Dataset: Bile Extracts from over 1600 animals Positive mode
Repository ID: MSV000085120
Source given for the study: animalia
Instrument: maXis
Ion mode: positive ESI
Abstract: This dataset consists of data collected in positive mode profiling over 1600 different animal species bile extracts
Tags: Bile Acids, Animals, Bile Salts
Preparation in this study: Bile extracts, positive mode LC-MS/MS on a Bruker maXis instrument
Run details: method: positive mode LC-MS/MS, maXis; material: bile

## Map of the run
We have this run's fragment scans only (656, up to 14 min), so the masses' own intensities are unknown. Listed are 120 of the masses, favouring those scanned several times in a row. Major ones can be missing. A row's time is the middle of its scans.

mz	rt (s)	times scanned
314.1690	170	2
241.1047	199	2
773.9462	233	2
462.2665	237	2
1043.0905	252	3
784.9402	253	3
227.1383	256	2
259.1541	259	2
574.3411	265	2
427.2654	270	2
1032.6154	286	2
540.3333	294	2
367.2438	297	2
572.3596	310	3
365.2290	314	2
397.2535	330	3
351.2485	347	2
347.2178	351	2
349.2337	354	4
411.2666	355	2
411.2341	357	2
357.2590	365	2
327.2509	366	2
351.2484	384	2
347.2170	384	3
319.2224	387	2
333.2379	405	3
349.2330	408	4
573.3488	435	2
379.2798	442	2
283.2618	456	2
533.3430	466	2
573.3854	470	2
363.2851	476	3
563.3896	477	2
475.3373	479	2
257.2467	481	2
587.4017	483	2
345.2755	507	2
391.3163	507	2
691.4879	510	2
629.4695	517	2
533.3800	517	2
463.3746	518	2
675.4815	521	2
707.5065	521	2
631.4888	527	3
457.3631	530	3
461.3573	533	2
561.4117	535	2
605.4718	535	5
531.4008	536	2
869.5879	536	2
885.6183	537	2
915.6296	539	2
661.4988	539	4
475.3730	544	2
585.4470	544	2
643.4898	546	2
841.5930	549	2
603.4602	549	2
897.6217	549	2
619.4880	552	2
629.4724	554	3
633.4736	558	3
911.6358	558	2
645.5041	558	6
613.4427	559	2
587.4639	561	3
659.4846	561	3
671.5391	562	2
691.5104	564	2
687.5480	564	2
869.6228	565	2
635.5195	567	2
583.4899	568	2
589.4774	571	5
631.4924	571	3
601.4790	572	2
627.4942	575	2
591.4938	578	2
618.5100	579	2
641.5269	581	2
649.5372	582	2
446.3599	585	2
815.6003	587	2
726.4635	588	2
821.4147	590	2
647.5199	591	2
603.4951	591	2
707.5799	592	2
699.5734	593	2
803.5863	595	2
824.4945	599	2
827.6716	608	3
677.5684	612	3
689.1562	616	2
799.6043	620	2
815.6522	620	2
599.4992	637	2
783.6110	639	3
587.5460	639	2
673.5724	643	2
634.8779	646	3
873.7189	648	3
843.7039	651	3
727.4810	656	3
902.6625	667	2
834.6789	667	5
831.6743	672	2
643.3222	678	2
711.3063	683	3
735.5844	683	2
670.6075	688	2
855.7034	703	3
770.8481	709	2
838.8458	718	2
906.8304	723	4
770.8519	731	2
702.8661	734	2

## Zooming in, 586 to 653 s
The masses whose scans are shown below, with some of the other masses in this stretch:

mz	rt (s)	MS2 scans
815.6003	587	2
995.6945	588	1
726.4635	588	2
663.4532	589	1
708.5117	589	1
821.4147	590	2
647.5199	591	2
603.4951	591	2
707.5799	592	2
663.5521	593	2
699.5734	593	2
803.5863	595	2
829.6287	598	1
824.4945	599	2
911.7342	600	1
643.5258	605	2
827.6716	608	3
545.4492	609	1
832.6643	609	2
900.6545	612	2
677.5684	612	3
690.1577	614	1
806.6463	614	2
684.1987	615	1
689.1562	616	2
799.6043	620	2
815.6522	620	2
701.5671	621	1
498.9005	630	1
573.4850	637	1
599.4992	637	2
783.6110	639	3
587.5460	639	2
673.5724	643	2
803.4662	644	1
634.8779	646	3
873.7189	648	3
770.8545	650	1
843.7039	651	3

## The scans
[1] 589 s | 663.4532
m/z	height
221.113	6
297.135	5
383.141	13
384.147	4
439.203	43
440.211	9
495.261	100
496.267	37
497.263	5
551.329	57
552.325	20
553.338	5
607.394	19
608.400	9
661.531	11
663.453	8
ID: The ion is C42H64O4P+. Estimated probability 0.95. Likely class: Organic phosphoric acids and derivatives.
Fragment ions: m/z 663.453 C42H64O4P+ (precursor); m/z 607.394 C38H56O4P+ loss of C4H8; m/z 553.338 C34H50O4P+; m/z 551.329 C34H48O4P+; m/z 495.261 C30H40O4P+; m/z 439.203 C26H32O4P+; m/z 383.141 C22H24O4P+

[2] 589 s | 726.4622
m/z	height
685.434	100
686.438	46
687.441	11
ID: Ranked ion formulas (unconfirmed): C35H68NO14+ 0.10.

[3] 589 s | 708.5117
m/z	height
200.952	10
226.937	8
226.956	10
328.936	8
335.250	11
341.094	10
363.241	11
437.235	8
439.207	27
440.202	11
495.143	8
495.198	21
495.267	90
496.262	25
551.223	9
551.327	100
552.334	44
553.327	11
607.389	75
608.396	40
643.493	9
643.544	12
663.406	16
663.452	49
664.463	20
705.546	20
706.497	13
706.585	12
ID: Ranked ion formulas (unconfirmed): C37H75NO9P+ 0.12. Mass differences fit C2H7N to 663.452.

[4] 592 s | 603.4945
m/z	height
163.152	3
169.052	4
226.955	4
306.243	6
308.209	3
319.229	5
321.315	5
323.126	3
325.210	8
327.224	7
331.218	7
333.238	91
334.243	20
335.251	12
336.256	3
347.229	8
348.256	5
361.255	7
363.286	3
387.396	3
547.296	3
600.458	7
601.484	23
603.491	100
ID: Ranked ion formulas (unconfirmed): C33H67N2O7+ 0.08.

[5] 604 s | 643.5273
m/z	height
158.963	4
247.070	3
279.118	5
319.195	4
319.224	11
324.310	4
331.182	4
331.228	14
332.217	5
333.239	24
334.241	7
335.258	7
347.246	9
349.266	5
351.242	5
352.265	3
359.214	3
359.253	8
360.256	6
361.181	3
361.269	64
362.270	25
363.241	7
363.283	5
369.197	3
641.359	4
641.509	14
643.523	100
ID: Ion formula probably C41H71O5+. Estimated probability 0.56.
Fragment ions: m/z 643.523 C41H71O5+ (precursor); m/z 361.269 C23H37O3+; m/z 359.253 C23H35O3+; m/z 335.258 C21H35O3+; m/z 333.239 C21H33O3+; m/z 331.228 C21H31O3+; m/z 319.224 C20H31O3+

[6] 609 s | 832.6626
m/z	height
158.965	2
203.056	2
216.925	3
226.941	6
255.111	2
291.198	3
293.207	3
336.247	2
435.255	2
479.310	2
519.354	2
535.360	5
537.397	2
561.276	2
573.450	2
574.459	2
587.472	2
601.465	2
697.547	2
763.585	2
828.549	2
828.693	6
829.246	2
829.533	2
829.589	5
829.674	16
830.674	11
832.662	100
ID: The ion is C48H91NNaO8+. This ion alone may not settle the call.

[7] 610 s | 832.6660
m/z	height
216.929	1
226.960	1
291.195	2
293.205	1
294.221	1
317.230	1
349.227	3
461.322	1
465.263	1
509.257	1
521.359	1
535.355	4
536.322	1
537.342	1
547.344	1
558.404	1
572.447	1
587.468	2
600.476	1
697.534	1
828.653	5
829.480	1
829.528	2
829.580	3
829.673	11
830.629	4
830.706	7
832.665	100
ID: Ion formula probably C48H91NNaO8+. This ion alone may not settle the call.

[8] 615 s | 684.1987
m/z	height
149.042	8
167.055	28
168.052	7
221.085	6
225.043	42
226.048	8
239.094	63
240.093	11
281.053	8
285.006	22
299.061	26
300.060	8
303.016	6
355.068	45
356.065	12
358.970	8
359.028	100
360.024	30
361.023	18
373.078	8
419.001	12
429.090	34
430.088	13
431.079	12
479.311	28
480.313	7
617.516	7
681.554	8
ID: Reads as siloxane background ion. Estimated probability 0.95.

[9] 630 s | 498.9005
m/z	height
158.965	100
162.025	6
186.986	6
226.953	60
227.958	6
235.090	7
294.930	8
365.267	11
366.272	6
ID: Reads as salt cluster ion. Estimated probability 0.80.

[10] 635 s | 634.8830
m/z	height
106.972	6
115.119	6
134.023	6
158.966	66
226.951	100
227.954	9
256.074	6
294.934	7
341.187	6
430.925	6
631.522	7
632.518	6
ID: Reads as inorganic or metal-containing ion. Estimated probability 0.80.

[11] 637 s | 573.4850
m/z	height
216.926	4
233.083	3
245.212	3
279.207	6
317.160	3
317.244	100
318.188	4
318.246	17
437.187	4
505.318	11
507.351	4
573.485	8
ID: Ion formula probably C35H66NaO4+. A better scan would help confirm this. Estimated probability 0.72.
Fragment ions: m/z 573.485 C35H66NaO4+ (precursor); m/z 317.244 C19H34NaO2+

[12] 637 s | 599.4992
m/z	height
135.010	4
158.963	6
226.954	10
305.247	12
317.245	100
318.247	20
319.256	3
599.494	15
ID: C37H68NaO4+; most likely C37H68O4 as [M+Na]+. No structure assigned. Estimated probability 0.89.
Possible structures for C37H68O4 [M+Na]+ (probability): 8-[(Z)-octadec-9-enoyl]oxynonadec-9-enoic acid, CCCCCCCCC=CCCCCCCCC(=O)OC(C=CCCCCCCCCC)CCCCCCC(=O)O, p=20%; methyl (Z,12R)-12-[(Z)-octadec-9-enoyl]oxyoctadec-9-enoate, CCCCCCCCC=CCCCCCCCC(=O)OC(CC=CCCCCCCCC(=O)OC)CCCCCC, p=9%; 9-[(9Z,12Z)-nonadeca-9,12-dienoyl]oxyoctadecanoic acid, CCCCCCC=CCC=CCCCCCCCC(=O)OC(CCCCCCCCC)CCCCCCCC(=O)O, p=5%; something else, p=66%

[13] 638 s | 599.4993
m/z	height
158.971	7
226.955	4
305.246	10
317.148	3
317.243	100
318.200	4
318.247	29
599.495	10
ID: C37H68NaO4+; most likely C37H68O4 as [M+Na]+. No structure assigned. Estimated probability 0.87.
Fragment ions: m/z 599.495 C37H68NaO4+ (precursor); m/z 317.243 C19H34NaO2+
Possible structures for C37H68O4 [M+Na]+ (probability): 8-[(Z)-octadec-9-enoyl]oxynonadec-9-enoic acid, CCCCCCCCC=CCCCCCCCC(=O)OC(C=CCCCCCCCCC)CCCCCCC(=O)O, p=20%; methyl (Z,12R)-12-[(Z)-octadec-9-enoyl]oxyoctadec-9-enoate, CCCCCCCCC=CCCCCCCCC(=O)OC(CC=CCCCCCCCC(=O)OC)CCCCCC, p=9%; 9-[(9Z,12Z)-nonadeca-9,12-dienoyl]oxyoctadecanoic acid, CCCCCCC=CCC=CCCCCCCCC(=O)OC(CCCCCCCCC)CCCCCCCC(=O)O, p=5%; something else, p=66%

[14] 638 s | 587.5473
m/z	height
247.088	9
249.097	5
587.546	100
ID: Reads as inorganic or metal-containing ion. A better scan would help confirm this. Estimated probability 0.78.

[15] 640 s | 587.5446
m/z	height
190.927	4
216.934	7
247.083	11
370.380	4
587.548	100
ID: Reads as inorganic or metal-containing ion. A better scan would help confirm this. Estimated probability 0.78.

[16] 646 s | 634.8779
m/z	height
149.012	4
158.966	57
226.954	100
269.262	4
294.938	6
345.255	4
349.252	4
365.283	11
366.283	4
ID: Reads as salt cluster ion. Estimated probability 0.80.

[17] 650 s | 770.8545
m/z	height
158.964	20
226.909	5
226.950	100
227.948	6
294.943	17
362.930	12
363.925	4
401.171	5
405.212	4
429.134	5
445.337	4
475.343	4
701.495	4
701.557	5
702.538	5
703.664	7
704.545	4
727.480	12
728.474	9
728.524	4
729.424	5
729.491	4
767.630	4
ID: Reads as salt cluster ion. Estimated probability 0.90.

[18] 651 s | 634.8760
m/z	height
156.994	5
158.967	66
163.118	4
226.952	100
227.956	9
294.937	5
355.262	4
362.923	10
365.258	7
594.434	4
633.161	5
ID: Reads as salt cluster ion. Estimated probability 0.80.

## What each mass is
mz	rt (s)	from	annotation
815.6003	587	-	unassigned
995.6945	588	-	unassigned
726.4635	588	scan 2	unassigned
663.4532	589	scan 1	C42H64O4P+
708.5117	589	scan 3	unassigned
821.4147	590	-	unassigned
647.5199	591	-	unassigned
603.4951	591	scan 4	unassigned
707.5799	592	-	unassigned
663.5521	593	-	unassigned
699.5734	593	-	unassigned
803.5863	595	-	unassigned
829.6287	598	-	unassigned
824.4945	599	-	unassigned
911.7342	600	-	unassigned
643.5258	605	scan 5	tentatively C41H71O5+
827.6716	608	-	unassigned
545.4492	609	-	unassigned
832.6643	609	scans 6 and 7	probably C48H91NNaO8+
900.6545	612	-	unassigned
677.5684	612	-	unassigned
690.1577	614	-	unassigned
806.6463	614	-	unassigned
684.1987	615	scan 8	probably a siloxane background ion
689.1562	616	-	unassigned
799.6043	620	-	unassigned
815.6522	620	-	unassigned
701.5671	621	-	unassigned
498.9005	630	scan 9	probably a salt cluster ion
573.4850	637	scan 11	tentatively C35H66NaO4+
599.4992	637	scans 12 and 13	probably C37H68O4 [M+Na]+
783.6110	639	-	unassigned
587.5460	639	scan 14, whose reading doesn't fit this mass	unassigned
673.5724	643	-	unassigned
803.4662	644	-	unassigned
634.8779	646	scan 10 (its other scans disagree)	probably an inorganic or metal-containing ion
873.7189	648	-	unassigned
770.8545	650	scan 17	probably a salt cluster ion
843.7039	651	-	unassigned